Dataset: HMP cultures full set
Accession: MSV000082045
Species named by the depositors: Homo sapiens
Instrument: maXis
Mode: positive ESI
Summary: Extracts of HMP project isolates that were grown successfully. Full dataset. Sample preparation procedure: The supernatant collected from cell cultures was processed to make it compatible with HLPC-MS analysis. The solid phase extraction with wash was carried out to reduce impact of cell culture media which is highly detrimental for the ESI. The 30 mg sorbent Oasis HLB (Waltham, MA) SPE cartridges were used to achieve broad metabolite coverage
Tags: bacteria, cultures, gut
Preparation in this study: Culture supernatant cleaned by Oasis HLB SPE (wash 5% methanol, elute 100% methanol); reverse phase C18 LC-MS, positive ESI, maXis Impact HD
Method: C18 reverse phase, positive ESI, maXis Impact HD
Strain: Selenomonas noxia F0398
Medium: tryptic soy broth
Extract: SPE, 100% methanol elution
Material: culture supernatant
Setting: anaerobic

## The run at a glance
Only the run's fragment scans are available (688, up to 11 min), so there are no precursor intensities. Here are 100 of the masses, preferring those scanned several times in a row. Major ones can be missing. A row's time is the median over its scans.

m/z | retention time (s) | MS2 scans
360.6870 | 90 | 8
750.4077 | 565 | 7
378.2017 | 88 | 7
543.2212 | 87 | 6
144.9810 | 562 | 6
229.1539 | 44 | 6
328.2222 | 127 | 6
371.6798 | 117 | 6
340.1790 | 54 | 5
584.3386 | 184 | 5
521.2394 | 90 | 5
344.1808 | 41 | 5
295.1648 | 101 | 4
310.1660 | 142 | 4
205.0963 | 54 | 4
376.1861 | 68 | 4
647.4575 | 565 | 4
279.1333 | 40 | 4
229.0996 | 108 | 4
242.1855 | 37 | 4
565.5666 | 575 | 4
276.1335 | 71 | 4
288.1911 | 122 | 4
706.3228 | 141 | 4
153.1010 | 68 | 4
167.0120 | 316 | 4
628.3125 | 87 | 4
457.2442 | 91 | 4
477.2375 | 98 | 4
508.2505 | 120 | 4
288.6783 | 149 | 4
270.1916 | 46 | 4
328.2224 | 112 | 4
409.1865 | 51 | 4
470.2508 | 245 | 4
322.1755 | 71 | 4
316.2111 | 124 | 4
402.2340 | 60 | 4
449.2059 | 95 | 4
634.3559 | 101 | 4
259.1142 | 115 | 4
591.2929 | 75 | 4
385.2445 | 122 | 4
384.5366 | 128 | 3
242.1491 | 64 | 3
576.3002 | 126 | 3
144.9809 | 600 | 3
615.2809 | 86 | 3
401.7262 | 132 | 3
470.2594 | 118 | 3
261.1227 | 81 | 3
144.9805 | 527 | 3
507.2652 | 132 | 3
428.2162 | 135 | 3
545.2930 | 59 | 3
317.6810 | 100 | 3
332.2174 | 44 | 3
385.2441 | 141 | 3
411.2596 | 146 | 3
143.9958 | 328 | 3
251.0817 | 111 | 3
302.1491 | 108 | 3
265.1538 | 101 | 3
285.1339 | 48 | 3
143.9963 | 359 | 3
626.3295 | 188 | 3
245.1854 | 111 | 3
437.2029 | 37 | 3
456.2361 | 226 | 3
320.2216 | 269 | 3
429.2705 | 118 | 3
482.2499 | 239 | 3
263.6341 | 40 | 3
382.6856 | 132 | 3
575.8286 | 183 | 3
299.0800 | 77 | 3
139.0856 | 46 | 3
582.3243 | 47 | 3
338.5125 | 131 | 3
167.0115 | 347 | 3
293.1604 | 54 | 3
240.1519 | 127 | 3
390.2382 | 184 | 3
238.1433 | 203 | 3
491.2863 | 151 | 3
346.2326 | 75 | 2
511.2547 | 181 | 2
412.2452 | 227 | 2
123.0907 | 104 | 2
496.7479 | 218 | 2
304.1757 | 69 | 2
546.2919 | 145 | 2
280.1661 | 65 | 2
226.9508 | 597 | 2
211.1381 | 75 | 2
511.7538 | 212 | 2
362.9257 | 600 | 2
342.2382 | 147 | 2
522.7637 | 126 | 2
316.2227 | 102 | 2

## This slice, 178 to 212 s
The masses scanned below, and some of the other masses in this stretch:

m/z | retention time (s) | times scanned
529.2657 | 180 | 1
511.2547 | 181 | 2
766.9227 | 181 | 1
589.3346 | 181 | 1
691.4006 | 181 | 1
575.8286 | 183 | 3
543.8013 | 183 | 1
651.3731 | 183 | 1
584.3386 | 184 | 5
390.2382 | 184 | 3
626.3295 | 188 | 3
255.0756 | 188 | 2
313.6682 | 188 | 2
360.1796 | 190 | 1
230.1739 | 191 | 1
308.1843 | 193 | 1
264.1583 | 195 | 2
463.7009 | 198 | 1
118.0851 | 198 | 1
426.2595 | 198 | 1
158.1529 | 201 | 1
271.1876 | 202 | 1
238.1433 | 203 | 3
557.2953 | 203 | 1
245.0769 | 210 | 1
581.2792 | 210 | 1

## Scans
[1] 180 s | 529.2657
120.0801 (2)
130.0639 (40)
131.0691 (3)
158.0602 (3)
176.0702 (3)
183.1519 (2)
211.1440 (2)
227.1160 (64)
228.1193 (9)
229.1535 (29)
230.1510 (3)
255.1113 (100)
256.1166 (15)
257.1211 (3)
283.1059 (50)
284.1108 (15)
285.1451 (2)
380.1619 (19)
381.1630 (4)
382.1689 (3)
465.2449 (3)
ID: Ion formula C27H37N4O7+; adduct and structure open. Another ion of the same compound would help confirm this.
Fragment ions: m/z 130.0639 C9H8N+ | m/z 227.1160 C14H15N2O+ | m/z 229.1535 C11H21N2O3+ | m/z 255.1113 C15H15N2O2+ | m/z 283.1059 C16H15N2O3+ | m/z 380.1619 C26H22NO2+

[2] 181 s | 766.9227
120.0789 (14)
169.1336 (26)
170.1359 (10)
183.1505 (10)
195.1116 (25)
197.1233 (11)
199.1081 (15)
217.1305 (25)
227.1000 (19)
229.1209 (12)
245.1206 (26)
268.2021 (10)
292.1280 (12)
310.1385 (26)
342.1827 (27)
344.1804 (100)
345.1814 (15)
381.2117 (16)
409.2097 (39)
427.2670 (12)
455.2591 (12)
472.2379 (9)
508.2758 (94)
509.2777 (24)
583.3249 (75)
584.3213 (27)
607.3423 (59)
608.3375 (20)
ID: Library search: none. No confident formula. Low-mass fragments fit 169.1336 C9H17N2O+.

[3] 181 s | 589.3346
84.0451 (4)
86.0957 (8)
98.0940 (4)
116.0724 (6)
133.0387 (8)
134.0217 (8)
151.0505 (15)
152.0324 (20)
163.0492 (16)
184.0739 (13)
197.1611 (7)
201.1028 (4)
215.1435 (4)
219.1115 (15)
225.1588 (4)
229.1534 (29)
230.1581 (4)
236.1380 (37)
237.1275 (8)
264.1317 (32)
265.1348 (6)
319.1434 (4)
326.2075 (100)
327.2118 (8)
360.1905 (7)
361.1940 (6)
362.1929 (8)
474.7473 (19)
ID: C29H45N6O7+; most likely C29H44N6O7 as [M+H]+. No structure assigned.
Fragment ions: m/z 86.0957 C5H12N+ | m/z 133.0387 C7H5N2O+ | m/z 151.0505 C7H7N2O2+ | m/z 152.0324 C7H6NO3+ | m/z 163.0492 C8H7N2O2+ | m/z 219.1115 C12H15N2O2+ | m/z 225.1588 C12H21N2O2+ | m/z 229.1534 C11H21N2O3+ | m/z 236.1380 C12H18N3O2+ | m/z 264.1317 C13H18N3O3+ | m/z 360.1905 C19H26N3O4+ | m/z 362.1929 C20H28NO5+

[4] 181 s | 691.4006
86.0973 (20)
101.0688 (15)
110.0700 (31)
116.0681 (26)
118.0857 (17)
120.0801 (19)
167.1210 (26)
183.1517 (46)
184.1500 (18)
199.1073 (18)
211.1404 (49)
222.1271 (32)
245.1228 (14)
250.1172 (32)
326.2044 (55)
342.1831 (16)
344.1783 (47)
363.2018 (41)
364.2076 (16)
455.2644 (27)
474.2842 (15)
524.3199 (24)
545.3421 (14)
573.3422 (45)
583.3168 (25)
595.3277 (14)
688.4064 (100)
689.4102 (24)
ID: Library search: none. No confident formula. Precursor loses C6H10O4 to 545.3421. Low-mass fragments fit 120.0801 C8H10N+, 118.0857 C5H12NO2+.

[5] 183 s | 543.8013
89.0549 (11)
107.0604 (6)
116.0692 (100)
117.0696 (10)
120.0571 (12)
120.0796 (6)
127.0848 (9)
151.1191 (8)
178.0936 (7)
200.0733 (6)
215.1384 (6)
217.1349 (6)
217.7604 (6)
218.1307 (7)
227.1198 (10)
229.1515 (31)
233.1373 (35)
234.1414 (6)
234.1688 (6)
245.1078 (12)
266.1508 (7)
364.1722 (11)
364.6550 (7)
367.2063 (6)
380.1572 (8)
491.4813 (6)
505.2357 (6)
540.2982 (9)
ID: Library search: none. No confident formula. Low-mass fragments fit 120.0796 C8H10N+, 116.0692 C5H10NO2+.

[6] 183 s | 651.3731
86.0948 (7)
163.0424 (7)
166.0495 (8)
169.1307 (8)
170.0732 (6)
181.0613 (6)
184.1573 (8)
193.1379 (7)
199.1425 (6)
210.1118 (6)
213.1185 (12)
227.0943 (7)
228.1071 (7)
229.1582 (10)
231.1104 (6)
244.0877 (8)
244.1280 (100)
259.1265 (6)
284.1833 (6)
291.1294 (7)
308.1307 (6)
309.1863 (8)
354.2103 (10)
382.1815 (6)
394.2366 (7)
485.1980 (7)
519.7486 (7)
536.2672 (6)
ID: C31H51N6O9+; most likely C31H50N6O9 as [M+H]+. No structure assigned. A better scan would help confirm this.
Fragment ions: m/z 86.0948 C5H12N+ | m/z 166.0495 C8H8NO3+ | m/z 199.1425 C10H19N2O2+ | m/z 210.1118 C11H16NO3+ | m/z 213.1185 C5H17N4O5+ | m/z 229.1582 C16H21O+ | m/z 231.1104 C13H15N2O2+ | m/z 244.1280 C10H18N3O4+ | m/z 259.1265 C11H19N2O5+ | m/z 309.1863 C10H25N6O5+ | m/z 394.2366 C25H32NO3+ | m/z 485.1980 C19H29N6O9+ | m/z 536.2672 C25H38N5O8+

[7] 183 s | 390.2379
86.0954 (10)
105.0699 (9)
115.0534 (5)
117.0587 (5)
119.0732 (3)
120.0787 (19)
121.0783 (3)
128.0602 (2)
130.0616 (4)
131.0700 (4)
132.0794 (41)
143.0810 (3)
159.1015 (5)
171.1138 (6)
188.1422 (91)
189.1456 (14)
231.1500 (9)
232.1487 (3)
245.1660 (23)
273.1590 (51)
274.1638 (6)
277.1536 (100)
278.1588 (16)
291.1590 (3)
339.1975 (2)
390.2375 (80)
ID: Best ion formula, uncertain: C21H32N3O4+.
Fragment ions: m/z 86.0954 C5H12N+ | m/z 105.0699 C8H9+ | m/z 115.0534 C9H7+ | m/z 131.0700 C6H11O3+ | m/z 132.0794 C9H10N+ | m/z 159.1015 C8H15O3+ | m/z 188.1422 C13H18N+ | m/z 273.1590 C16H21N2O2+ | m/z 277.1536 C15H21N2O3+ | m/z 390.2375 C21H32N3O4+ precursor

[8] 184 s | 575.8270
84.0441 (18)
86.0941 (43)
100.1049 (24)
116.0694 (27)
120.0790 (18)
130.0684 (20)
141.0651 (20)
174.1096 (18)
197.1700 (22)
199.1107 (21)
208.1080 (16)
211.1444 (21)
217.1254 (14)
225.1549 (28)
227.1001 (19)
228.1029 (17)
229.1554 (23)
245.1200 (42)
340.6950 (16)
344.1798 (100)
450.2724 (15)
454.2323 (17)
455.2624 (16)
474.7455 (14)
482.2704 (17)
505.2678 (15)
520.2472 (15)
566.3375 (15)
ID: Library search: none. No confident formula. Low-mass fragments fit 116.0694 C5H10NO2+, 84.0441 C4H6NO+.

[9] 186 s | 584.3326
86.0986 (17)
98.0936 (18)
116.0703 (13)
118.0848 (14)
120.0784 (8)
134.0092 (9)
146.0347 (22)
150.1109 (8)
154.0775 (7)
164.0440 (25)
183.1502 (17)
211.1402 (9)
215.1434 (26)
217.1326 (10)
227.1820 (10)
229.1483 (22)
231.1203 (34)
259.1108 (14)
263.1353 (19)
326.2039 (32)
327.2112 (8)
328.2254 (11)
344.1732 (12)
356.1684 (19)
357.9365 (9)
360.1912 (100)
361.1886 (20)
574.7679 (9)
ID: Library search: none. No confident formula. Low-mass fragments fit 150.1109 C6H16NO3+, 118.0848 C5H12NO2+, 116.0703 C5H10NO2+.

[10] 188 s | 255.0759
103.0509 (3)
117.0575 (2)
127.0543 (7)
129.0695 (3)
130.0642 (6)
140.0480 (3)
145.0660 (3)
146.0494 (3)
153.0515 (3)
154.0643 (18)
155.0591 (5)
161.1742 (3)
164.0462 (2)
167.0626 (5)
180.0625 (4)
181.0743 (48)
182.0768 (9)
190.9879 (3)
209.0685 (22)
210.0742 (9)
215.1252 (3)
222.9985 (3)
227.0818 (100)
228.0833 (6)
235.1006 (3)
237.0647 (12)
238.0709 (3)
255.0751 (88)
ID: C14H11N2O3+; most likely C14H10N2O3 as [M+H]+. No structure assigned.
Ranked candidates for C14H10N2O3 [M+H]+: 9H-Pyrido(3,4-b)indole-3-carboxylic acid, 1-acetyl-, CC(=O)c1nc(C(=O)O)cc2c1[nH]c1ccccc12 0.15 | O=C(O)c1cc2c([nH]c3ccccc32)c(C=CO)n1 (in silico) 0.10 | none of these 0.75
Fragment ions: m/z 127.0543 C10H7+ | m/z 130.0642 C9H8N+ | m/z 154.0643 C11H8N+ | m/z 155.0591 C10H7N2+ | m/z 181.0743 C12H9N2+ loss of C2H2O3 | m/z 209.0685 C13H9N2O+ loss of CH2O2 | m/z 227.0818 C13H11N2O2+ loss of CO | m/z 237.0647 C14H9N2O2+ loss of H2O | m/z 255.0751 C14H11N2O3+ precursor

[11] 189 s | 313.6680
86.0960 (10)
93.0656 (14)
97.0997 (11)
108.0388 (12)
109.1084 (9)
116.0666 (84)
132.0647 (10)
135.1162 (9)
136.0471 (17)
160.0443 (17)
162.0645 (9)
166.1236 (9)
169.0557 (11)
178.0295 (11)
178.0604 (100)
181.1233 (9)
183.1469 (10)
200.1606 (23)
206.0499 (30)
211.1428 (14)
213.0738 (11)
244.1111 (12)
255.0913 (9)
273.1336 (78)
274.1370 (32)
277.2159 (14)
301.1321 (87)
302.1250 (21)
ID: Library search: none. No confident formula. Low-mass fragments fit 97.0997 C7H13+, 86.0960 C5H12N+.

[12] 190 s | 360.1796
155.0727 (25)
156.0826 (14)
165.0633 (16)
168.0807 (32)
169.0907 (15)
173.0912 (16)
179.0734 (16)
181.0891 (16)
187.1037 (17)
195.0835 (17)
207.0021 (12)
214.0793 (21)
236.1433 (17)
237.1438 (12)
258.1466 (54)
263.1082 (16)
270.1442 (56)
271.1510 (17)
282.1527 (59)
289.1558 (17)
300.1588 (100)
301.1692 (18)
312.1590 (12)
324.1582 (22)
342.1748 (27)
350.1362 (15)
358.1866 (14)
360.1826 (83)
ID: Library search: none. No confident formula. Precursor loses 2 H2O to 324.1582, C2H4O2 to 300.1588.

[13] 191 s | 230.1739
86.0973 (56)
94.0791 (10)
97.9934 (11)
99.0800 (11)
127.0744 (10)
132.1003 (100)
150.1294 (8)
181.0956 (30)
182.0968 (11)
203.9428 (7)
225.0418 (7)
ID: C12H24NO3+; most likely C12H23NO3 as [M+H]+. No structure assigned. Class: Carboxylic acids and derivatives. A better scan would help confirm this.
Fragment ions: m/z 99.0800 C6H11O+ | m/z 127.0744 C7H11O2+ | m/z 132.1003 C6H14NO2+ loss of C6H10O

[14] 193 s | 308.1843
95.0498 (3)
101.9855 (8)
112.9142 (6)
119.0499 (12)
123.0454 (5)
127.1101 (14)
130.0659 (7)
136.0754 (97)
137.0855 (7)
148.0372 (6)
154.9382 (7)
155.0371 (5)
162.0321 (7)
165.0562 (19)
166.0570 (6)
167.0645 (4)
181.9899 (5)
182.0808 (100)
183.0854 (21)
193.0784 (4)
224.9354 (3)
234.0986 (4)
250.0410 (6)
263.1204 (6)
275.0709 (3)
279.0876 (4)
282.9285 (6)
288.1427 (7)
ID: Tentatively Tyr-C8:0, CCCCCCCC(=O)NC(Cc1ccc(O)cc1)C(=O)O or a related isomer (C17H25NO4, [M+H]+). A better scan would help confirm this.
Ranked candidates for C17H25NO4 [M+H]+: Tyr-C8:0, CCCCCCCC(=O)NC(Cc1ccc(O)cc1)C(=O)O 0.32 | none of these 0.68
Fragment ions: m/z 127.1101 C8H15O+ | m/z 136.0754 C8H10NO+ | m/z 148.0372 C8H6NO2+ | m/z 165.0562 C12H7N+• | m/z 182.0808 C9H12NO3+

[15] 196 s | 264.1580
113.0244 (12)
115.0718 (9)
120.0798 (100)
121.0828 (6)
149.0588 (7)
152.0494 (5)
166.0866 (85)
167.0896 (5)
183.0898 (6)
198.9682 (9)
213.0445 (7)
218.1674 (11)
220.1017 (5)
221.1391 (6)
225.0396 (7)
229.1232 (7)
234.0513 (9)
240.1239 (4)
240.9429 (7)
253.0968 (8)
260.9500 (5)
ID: C15H22NO3+; most likely C15H21NO3 as [M+H]+. No structure assigned. Class: Carboxylic acids and derivatives. A better scan would help confirm this.
Ranked candidates for C15H21NO3 [M+H]+: Phe-C6:0, CCCCCC(=O)NC(Cc1ccccc1)C(=O)O 0.17 | 2-(4-methylpentanoylamino)-3-phenylpropanoic acid, CC(C)CCC(=O)NC(Cc1ccccc1)C(=O)O 0.09 | none of these 0.74
Fragment ions: m/z 120.0798 C8H10N+ | m/z 149.0588 C9H9O2+

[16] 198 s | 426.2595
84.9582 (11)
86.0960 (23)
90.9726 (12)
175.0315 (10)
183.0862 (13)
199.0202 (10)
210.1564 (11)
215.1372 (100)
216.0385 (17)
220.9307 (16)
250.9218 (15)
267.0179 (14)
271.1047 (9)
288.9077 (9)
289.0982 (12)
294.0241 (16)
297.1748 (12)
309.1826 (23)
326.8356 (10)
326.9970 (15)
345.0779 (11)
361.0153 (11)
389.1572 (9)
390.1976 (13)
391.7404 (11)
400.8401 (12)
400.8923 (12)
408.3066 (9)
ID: Best ion formula, uncertain: C21H36N3O6+. A better scan would help confirm this. Some main peaks are unassigned, so the spectrum may be mixed.

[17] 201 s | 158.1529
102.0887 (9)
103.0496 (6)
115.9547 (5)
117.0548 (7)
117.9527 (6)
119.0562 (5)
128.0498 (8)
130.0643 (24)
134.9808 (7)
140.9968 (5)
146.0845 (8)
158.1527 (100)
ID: Best ion formula, uncertain: C9H20NO+. A better scan would help confirm this.

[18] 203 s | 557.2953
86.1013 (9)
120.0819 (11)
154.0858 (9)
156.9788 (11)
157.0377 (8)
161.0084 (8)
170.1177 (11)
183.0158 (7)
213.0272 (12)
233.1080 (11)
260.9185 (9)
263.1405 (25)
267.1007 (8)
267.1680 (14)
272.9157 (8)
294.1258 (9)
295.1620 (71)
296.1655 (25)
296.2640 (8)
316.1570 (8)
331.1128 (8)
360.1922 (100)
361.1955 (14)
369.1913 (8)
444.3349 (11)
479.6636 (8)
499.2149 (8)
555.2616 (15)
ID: Best ion formula, uncertain: C29H41N4O7+. A better scan would help confirm this.
Fragment ions: m/z 154.0858 C8H12NO2+ | m/z 157.0377 C9H5N2O+ | m/z 170.1177 C9H16NO2+ | m/z 263.1405 C19H19O+ | m/z 267.1007 C17H15O3+ | m/z 267.1680 C14H23N2O3+ | m/z 295.1620 C15H23N2O4+ | m/z 499.2149 C25H31N4O7+ loss of C4H10

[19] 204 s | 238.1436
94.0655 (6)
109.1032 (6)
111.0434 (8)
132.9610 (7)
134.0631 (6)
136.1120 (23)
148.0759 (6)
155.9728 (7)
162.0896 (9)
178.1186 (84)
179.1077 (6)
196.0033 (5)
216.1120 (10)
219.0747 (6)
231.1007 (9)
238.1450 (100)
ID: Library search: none. No confident formula. Low-mass fragments fit 136.1120 C9H14N+, 94.0655 C6H8N+.

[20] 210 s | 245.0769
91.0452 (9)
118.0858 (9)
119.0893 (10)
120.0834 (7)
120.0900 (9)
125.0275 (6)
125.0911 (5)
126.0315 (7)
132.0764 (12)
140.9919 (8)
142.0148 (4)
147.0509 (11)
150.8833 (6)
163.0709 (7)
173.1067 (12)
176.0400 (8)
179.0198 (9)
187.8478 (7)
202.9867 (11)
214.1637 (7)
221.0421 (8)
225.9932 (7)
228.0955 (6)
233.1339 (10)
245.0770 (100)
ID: Best ion formula, uncertain: C12H14NaO4+. A better scan would help confirm this.

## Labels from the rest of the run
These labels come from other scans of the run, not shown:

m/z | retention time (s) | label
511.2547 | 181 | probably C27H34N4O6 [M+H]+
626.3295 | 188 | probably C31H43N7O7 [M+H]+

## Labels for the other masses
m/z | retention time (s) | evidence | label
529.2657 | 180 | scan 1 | probably C27H37N4O7+
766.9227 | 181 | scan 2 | not assigned
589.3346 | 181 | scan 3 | probably C29H44N6O7 [M+H]+
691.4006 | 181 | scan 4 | not assigned
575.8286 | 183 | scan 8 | not assigned
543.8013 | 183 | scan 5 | not assigned
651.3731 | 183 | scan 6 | probably C31H50N6O9 [M+H]+
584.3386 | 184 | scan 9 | not assigned
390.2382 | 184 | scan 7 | tentatively C21H32N3O4+
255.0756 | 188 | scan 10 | probably C14H10N2O3 [M+H]+
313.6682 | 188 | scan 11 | not assigned
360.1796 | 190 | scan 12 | not assigned
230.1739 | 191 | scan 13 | probably C12H23NO3 [M+H]+
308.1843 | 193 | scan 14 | tentatively Tyr-C8:0 or an isomer, C17H25NO4 [M+H]+
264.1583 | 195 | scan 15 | probably C15H21NO3 [M+H]+
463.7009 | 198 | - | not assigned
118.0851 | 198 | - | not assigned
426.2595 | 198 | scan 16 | tentatively C21H36N3O6+ (the spectrum may be mixed)
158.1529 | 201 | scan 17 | tentatively C9H20NO+
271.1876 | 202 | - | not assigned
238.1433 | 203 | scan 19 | not assigned
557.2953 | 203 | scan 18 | tentatively C29H41N4O7+
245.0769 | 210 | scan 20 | tentatively C12H14NaO4+
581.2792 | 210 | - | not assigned